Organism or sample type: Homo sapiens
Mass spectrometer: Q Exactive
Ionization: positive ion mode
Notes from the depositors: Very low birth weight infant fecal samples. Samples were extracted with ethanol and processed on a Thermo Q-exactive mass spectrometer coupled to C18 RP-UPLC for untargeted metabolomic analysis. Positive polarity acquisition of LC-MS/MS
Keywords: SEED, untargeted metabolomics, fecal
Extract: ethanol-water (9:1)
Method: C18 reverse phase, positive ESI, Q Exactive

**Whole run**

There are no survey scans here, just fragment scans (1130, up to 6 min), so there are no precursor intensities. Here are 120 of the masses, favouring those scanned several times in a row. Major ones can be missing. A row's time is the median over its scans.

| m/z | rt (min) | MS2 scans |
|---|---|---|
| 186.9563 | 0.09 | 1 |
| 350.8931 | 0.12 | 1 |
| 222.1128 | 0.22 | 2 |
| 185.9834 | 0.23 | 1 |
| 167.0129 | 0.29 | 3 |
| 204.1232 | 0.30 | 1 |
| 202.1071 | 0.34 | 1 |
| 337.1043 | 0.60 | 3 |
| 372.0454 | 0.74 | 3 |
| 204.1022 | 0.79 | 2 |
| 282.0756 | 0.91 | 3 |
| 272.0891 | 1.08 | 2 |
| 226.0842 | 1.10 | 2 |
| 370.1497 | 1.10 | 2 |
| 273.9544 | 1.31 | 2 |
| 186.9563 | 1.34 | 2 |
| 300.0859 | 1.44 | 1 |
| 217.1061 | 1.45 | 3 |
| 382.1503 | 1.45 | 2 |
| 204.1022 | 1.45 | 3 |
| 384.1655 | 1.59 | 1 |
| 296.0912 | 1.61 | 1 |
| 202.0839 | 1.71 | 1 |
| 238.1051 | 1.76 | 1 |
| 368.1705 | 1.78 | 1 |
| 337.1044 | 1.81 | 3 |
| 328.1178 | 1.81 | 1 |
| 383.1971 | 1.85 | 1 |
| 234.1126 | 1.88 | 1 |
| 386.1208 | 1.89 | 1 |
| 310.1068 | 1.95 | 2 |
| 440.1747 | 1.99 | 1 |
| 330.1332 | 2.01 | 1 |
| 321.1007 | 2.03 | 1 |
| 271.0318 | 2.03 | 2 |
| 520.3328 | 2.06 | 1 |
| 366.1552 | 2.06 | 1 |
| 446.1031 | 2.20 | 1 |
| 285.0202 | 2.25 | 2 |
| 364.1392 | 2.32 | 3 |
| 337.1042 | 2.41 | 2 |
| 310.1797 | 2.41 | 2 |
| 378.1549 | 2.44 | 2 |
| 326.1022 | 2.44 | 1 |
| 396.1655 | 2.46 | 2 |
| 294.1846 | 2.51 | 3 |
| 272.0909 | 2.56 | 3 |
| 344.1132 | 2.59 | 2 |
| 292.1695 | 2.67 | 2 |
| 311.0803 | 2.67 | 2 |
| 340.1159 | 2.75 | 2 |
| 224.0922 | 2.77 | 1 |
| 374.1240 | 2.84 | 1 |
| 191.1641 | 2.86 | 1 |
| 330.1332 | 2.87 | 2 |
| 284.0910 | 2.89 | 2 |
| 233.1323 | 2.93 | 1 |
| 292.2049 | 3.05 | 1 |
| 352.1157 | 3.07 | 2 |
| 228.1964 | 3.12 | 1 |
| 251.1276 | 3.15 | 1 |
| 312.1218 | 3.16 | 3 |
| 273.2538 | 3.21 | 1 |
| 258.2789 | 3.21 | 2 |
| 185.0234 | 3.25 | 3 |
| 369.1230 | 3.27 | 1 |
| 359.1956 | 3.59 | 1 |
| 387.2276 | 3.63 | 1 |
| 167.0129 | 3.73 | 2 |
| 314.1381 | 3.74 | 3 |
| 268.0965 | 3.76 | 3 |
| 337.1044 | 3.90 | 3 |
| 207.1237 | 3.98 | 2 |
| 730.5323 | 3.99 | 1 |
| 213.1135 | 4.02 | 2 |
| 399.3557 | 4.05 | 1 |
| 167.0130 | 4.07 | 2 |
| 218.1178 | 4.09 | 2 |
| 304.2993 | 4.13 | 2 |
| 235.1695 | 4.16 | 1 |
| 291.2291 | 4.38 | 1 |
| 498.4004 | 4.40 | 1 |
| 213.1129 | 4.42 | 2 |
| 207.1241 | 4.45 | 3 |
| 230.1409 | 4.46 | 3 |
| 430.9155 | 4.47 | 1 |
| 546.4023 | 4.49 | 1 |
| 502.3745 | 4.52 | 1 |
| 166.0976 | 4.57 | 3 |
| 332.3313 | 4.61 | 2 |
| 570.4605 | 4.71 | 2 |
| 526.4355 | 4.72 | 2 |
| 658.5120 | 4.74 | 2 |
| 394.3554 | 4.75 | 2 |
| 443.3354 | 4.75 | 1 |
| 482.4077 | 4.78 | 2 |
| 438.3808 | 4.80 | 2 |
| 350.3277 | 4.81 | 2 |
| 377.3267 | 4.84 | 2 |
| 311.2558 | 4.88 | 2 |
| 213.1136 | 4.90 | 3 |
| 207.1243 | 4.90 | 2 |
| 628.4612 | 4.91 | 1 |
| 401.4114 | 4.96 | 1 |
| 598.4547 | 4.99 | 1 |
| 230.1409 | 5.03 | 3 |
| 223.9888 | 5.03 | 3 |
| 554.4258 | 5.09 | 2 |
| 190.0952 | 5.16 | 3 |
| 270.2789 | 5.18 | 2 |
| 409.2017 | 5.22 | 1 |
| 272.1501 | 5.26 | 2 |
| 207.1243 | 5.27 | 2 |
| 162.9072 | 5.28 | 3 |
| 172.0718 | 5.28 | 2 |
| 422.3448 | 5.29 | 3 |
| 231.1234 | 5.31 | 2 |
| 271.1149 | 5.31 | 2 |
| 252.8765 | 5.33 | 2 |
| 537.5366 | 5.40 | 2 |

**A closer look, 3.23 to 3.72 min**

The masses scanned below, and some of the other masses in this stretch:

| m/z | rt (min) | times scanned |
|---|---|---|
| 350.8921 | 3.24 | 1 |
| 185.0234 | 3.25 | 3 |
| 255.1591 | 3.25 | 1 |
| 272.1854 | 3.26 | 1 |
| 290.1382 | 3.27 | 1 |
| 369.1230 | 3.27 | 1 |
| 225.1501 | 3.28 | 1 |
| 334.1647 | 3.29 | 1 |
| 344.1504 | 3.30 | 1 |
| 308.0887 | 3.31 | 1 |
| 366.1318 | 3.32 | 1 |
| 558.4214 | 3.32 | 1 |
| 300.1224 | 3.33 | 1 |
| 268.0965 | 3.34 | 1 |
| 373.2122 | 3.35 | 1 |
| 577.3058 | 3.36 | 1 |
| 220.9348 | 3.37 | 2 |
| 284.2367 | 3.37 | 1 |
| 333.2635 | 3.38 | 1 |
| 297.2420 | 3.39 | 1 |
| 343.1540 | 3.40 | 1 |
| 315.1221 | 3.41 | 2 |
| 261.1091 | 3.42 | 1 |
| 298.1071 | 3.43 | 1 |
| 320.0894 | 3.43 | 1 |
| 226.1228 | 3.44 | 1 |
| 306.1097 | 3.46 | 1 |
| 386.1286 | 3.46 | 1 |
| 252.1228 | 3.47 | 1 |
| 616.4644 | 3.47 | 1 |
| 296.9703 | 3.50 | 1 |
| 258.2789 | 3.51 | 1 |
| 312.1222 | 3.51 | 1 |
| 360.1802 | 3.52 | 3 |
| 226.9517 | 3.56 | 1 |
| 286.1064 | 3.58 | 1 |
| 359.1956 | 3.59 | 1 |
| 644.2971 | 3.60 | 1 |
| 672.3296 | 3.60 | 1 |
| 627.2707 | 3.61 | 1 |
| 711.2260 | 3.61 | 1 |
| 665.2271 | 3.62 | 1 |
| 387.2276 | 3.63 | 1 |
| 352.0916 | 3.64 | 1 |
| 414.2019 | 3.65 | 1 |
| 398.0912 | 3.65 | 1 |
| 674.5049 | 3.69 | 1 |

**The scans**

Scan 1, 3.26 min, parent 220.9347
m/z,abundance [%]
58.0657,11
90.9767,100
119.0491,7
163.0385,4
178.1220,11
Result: Likely inorganic or metal-containing ion. This scan alone may not settle the call. Estimated probability 0.78.

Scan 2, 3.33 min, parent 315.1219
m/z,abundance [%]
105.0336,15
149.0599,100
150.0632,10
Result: [M+H]+ of C18H18O5, probably Diethylene glycol dibenzoate, O=C(OCCOCCOC(=O)c1ccccc1)c1ccccc1. Estimated probability 0.84.
Possible structures for C18H18O5 [M+H]+ (probability):
Diethylene glycol dibenzoate, O=C(OCCOCCOC(=O)c1ccccc1)c1ccccc1 84%
not listed 16%
Annotated peaks:
105.0336 C7H5O+ benzoyl
149.0599 C9H9O2+ (piece *CCOC(=O)c1ccccc1)

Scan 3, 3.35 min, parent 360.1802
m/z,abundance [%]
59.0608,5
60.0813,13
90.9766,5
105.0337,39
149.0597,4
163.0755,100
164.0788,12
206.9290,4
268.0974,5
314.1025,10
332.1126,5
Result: Tentatively Di(propylene glycol) dibenzoate, CC(COCC(C)OC(=O)c1ccccc1)OC(=O)c1ccccc1 (C20H22O5, [M+NH4]+). Estimated probability 0.61. Likely class: Benzene and substituted derivatives.
Possible structures for C20H22O5 [M+NH4]+ (probability):
Di(propylene glycol) dibenzoate, CC(COCC(C)OC(=O)c1ccccc1)OC(=O)c1ccccc1 61%
2-(2-benzoyloxypropoxy)propyl benzoate, CC(COC(=O)c1ccccc1)OCC(C)OC(=O)c1ccccc1 14%
2-(1-benzoyloxypropan-2-yloxy)propyl benzoate, CC(COC(=O)c1ccccc1)OC(C)COC(=O)c1ccccc1 6%
3-(3-benzoyloxypropoxy)propyl benzoate, O=C(OCCCOCCCOC(=O)c1ccccc1)c1ccccc1 4%
not listed 15%
Annotated peaks:
105.0337 C7H5O+
149.0597 C9H9O2+
163.0755 C10H11O2+ loss of C10H15NO3

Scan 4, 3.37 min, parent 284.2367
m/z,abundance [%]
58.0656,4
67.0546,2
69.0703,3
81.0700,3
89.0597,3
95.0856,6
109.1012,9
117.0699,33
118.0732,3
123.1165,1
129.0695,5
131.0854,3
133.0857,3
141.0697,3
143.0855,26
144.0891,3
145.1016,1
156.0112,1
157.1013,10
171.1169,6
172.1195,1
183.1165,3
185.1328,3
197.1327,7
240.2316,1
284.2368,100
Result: Likely formula C20H29N ([M+H]+, ion C20H30N+). Estimated probability 0.89.
Possible structures for C20H29N [M+H]+ (probability):
CN(C)CCC=C1c2ccccc2CCC2CCCCC12 28%
not listed 72%
Annotated peaks:
58.0656 C3H8N+
67.0546 C5H7+
69.0703 C5H9+
81.0700 C6H9+
95.0856 C7H11+ loss of C13H19N
109.1012 C8H13+ loss of C12H17N
117.0699 C9H9+ loss of C11H21N
123.1165 C9H15+ loss of C11H15N
129.0695 C10H9+ loss of C10H21N
131.0854 C10H11+ loss of C10H19N
141.0697 C11H9+ loss of C9H21N
143.0855 C11H11+ loss of C9H19N
157.1013 C12H13+ loss of C8H17N
171.1169 C13H15+ loss of C7H15N
183.1165 C14H15+ loss of C6H15N
185.1328 C14H17+ loss of C6H13N
197.1327 C15H17+ loss of C5H13N
284.2368 C20H30N+ precursor

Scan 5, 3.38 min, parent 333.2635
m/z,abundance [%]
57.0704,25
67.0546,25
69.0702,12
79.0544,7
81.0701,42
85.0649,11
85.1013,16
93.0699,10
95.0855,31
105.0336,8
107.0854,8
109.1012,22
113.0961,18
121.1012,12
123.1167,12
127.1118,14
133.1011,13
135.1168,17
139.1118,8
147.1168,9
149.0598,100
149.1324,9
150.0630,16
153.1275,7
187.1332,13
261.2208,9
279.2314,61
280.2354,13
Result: The ion is C18H37O5+. Estimated probability 1.00.
Annotated peaks:
57.0704 C4H9+
67.0546 C5H7+
69.0702 C5H9+
79.0544 C6H7+
81.0701 C6H9+
85.0649 C5H9O+
85.1013 C6H13+
93.0699 C7H9+
95.0855 C7H11+
105.0336 C7H5O+
107.0854 C8H11+
109.1012 C8H13+
113.0961 C7H13O+
121.1012 C9H13+
123.1167 C9H15+
127.1118 C8H15O+
133.1011 C10H13+
135.1168 C10H15+
139.1118 C9H15O+
147.1168 C11H15+
149.1324 C11H17+
153.1275 C10H17O+
187.1332 C10H19O3+ loss of C8H18O2
261.2208 C18H29O+
279.2314 C18H31O2+ loss of 3 H2O

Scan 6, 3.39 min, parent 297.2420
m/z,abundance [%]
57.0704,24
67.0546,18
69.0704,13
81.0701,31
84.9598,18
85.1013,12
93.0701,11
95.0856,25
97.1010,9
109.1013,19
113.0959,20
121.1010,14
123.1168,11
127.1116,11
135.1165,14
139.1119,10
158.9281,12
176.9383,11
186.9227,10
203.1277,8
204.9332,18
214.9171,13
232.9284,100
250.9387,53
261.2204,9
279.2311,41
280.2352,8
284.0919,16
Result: The ion is C18H33O3+. Estimated probability 1.00.
Annotated peaks:
57.0704 C4H9+
67.0546 C5H7+
69.0704 C5H9+
81.0701 C6H9+
85.1013 C6H13+
93.0701 C7H9+
95.0856 C7H11+
97.1010 C7H13+
109.1013 C8H13+ loss of C10H20O3
113.0959 C7H13O+ loss of C11H20O2
121.1010 C9H13+ loss of C9H20O3
123.1168 C9H15+ loss of C9H18O3
127.1116 C8H15O+ loss of C10H18O2
135.1165 C10H15+ loss of C8H18O3
139.1119 C9H15O+ loss of C9H18O2
261.2204 C18H29O+ loss of 2 H2O
279.2311 C18H31O2+ loss of H2O

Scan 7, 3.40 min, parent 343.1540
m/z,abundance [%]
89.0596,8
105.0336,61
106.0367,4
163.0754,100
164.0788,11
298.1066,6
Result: Tentatively Di(propylene glycol) dibenzoate, CC(COCC(C)OC(=O)c1ccccc1)OC(=O)c1ccccc1 (C20H22O5, [M+H]+). Estimated probability 0.61.
Possible structures for C20H22O5 [M+H]+ (probability):
Di(propylene glycol) dibenzoate, CC(COCC(C)OC(=O)c1ccccc1)OC(=O)c1ccccc1 61%
2-(2-benzoyloxypropoxy)propyl benzoate, CC(COC(=O)c1ccccc1)OCC(C)OC(=O)c1ccccc1 11%
3-(3-benzoyloxypropoxy)propyl benzoate, O=C(OCCCOCCCOC(=O)c1ccccc1)c1ccccc1 10%
2-(1-benzoyloxypropan-2-yloxy)propyl benzoate, CC(COC(=O)c1ccccc1)OC(C)COC(=O)c1ccccc1 9%
not listed 9%
Annotated peaks:
105.0336 C7H5O+
163.0754 C10H11O2+ loss of C10H12O3

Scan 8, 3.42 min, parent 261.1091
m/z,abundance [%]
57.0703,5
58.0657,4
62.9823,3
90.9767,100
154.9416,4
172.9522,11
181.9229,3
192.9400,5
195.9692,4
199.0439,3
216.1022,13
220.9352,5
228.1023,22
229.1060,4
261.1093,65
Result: The ion is C13H18NaO4+. Another ion of the same compound would help confirm this. Much of the strong signal is not assigned to this ion.

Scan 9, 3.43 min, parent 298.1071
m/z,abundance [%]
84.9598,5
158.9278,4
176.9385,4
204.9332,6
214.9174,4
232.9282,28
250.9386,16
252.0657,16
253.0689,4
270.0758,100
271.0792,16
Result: Likely formula C17H15NO4 ([M+H]+, ion C17H16NO4+). Estimated probability 0.75.
Annotated peaks:
252.0657 C15H10NO3+ loss of C2H6O
270.0758 C15H12NO4+ loss of C2H4

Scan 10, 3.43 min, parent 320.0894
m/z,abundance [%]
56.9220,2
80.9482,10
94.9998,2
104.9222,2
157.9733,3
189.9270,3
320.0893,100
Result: Appears at about the same time as scan 9, and the two masses fit one molecule, C17H15NO4, as [M+H]+ there and [M+Na]+ here. So this ion is probably C17H15NNaO4+.

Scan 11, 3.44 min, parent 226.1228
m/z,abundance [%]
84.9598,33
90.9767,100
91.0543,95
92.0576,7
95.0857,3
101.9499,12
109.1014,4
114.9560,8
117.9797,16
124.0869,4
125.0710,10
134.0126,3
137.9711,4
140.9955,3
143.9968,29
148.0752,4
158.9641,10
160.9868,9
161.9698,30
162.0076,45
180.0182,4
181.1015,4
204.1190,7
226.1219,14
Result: Ion formula probably C15H16NO+. Much of the strong signal is not assigned to this ion.

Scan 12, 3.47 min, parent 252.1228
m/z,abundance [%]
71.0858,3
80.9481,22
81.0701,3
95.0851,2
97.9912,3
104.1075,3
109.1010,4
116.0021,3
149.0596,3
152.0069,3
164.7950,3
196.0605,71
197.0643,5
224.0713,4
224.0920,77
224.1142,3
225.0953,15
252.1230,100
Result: Tentatively CCOC(=O)c1cc(C(=O)OCC)c(C)nc1C (C13H17NO4, [M+H]+). Estimated probability 0.62.
Possible structures for C13H17NO4 [M+H]+ (probability):
CCOC(=O)c1cc(C(=O)OCC)c(C)nc1C 62%
not listed 38%
Annotated peaks:
109.1010 C8H13+ loss of C5H5NO4
196.0605 C9H10NO4+ loss of C4H8
224.0920 C11H14NO4+ loss of C2H4
252.1230 C13H18NO4+ precursor

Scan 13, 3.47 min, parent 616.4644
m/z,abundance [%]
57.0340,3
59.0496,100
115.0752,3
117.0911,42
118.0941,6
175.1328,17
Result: [M+NH4]+ of C30H62O11, probably PPG (10), CC(O)COC(C)COC(C)COC(C)COC(C)COC(C)COC(C)COC(C)COC(C)COC(C)CO. Estimated probability 0.81. Likely class: Organooxygen compounds.
Possible structures for C30H62O11 [M+NH4]+ (probability):
PPG (10), CC(O)COC(C)COC(C)COC(C)COC(C)COC(C)COC(C)COC(C)COC(C)COC(C)CO 81%
CC(O)COC(C)COC(C)COC(C)COC(C)COCC(C)OCC(C)OCC(C)OCC(C)OCC(C)O 6%
not listed 13%
Annotated peaks:
59.0496 C3H7O+
117.0911 C6H13O2+
175.1328 C9H19O3+

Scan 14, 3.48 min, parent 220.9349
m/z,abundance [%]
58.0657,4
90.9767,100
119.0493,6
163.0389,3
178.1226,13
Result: Likely inorganic or metal-containing ion. This scan alone may not settle the call. Estimated probability 0.76.

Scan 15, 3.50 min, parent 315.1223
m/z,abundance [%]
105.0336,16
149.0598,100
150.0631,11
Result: [M+H]+ of C18H18O5, probably Diethylene glycol dibenzoate, O=C(OCCOCCOC(=O)c1ccccc1)c1ccccc1. Estimated probability 0.84.
Possible structures for C18H18O5 [M+H]+ (probability):
Diethylene glycol dibenzoate, O=C(OCCOCCOC(=O)c1ccccc1)c1ccccc1 84%
not listed 16%
Annotated peaks:
105.0336 C7H5O+ benzoyl
149.0598 C9H9O2+ (piece *CCOC(=O)c1ccccc1)

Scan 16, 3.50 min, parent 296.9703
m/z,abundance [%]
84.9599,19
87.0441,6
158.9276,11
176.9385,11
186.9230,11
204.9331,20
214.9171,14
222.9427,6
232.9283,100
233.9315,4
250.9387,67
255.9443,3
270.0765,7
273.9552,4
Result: Likely inorganic or metal-containing ion. Estimated probability 0.80.

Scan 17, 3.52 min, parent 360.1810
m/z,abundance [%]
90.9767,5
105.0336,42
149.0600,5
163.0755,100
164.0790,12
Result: Tentatively Di(propylene glycol) dibenzoate, CC(COCC(C)OC(=O)c1ccccc1)OC(=O)c1ccccc1 (C20H22O5, [M+NH4]+). Estimated probability 0.63.
Possible structures for C20H22O5 [M+NH4]+ (probability):
Di(propylene glycol) dibenzoate, CC(COCC(C)OC(=O)c1ccccc1)OC(=O)c1ccccc1 63%
2-(2-benzoyloxypropoxy)propyl benzoate, CC(COC(=O)c1ccccc1)OCC(C)OC(=O)c1ccccc1 14%
2-(1-benzoyloxypropan-2-yloxy)propyl benzoate, CC(COC(=O)c1ccccc1)OC(C)COC(=O)c1ccccc1 6%
3-(3-benzoyloxypropoxy)propyl benzoate, O=C(OCCCOCCCOC(=O)c1ccccc1)c1ccccc1 4%
not listed 13%
Annotated peaks:
105.0336 C7H5O+
149.0600 C9H9O2+
163.0755 C10H11O2+ loss of C10H15NO3

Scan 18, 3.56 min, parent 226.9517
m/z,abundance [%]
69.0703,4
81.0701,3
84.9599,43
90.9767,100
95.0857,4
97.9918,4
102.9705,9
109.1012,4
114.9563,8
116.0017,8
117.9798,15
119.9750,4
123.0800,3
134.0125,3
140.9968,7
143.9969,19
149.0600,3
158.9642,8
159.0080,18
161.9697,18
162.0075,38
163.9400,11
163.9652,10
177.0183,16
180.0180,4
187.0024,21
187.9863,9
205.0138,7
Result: Likely salt cluster ion. Estimated probability 0.94.

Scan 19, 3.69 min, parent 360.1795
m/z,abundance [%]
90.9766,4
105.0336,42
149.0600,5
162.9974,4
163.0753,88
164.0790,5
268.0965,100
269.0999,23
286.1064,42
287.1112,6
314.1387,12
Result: Ion formula probably C20H26NO5+. Estimated probability 0.68.
Annotated peaks:
105.0336 C7H5O+
149.0600 C9H9O2+
163.0753 C10H11O2+ loss of C10H15NO3
286.1064 C16H16NO4+ loss of C4H10O
314.1387 C18H20NO4+ loss of C2H6O

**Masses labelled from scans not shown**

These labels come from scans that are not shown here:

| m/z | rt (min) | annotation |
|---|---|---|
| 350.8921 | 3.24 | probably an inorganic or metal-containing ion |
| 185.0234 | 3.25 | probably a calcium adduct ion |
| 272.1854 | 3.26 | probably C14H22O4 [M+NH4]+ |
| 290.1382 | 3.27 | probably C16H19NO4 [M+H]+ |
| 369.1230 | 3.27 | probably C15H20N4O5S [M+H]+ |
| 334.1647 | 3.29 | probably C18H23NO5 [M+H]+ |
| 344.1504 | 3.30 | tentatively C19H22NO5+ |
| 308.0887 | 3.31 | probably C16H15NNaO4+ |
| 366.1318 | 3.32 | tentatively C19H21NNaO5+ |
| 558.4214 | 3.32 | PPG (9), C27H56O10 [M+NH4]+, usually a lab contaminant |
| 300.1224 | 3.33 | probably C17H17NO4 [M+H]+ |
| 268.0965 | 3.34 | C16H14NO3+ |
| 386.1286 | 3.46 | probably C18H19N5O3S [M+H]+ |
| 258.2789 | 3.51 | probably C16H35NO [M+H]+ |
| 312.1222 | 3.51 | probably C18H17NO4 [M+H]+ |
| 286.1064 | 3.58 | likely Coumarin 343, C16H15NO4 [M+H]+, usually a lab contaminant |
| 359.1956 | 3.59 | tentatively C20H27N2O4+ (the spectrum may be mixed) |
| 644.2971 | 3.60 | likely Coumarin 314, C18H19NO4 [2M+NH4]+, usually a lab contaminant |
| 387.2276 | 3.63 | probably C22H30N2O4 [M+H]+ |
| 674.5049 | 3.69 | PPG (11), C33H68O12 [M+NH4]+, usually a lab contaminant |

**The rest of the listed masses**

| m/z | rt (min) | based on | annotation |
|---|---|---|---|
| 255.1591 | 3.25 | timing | probably [M+H]+ of the molecule that gives 272.1854 (C14H22O4) |
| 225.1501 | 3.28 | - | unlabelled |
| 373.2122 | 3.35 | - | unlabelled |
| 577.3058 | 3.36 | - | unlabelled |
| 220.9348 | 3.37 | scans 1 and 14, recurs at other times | probably an inorganic or metal-containing ion (perhaps background, or a peak's tail) |
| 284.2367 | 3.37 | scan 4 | probably C20H29N [M+H]+ |
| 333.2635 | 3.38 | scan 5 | C18H37O5+ |
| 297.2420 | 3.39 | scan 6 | C18H33O3+ |
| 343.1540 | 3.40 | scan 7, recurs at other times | tentatively Di(propylene glycol) dibenzoate, C20H22O5 [M+H]+, usually a lab contaminant (perhaps background, or a peak's tail) |
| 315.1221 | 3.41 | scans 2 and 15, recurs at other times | likely Diethylene glycol dibenzoate, C18H18O5 [M+H]+, usually a lab contaminant (perhaps background, or a peak's tail) |
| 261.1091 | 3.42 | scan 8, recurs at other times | probably C13H18NaO4+ (the spectrum may be mixed) (perhaps background, or a peak's tail) |
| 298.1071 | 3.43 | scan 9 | probably C17H15NO4 [M+H]+ |
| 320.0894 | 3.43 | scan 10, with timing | probably [M+Na]+ of the molecule that gives 298.1071 (C17H15NO4) |
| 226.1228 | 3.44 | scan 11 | tentatively C15H16NO+ (the spectrum may be mixed) |
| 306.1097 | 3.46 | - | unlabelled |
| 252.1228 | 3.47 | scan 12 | tentatively CCOC(=O)c1cc(C(=O)OCC)c(C)nc1C, C13H17NO4 [M+H]+ |
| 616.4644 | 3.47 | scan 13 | likely PPG (10), C30H62O11 [M+NH4]+, usually a lab contaminant |
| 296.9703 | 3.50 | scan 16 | probably an inorganic or metal-containing ion |
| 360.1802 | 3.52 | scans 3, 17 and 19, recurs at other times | tentatively Di(propylene glycol) dibenzoate, C20H22O5 [M+NH4]+, usually a lab contaminant (perhaps background, or a peak's tail) |
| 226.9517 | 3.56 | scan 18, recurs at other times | probably a salt cluster ion (perhaps background, or a peak's tail) |
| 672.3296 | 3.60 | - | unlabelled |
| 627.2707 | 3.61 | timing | probably [2M+H]+ of the molecule that gives 644.2971 (likely Coumarin 314), usually a lab contaminant |
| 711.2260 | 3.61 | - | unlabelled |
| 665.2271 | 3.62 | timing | probably [2M+K]+ of the molecule that gives 644.2971 (likely Coumarin 314), usually a lab contaminant |
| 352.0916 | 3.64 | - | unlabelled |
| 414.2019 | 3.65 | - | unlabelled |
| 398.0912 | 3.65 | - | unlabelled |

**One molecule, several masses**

- At 3.26 min, 2 masses probably come from one molecule, C14H22O4: 272.1854 [M+NH4]+ and 255.1591 [M+H]+.
- At 3.43 min, 2 masses probably come from one molecule, C17H15NO4: 298.1071 [M+H]+ and 320.0894 [M+Na]+.
- At 3.60 min, 3 masses probably come from one molecule, likely Coumarin 314 (C18H19NO4), usually a lab contaminant: 644.2971 [2M+NH4]+, 627.2707 [2M+H]+ and 665.2271 [2M+K]+.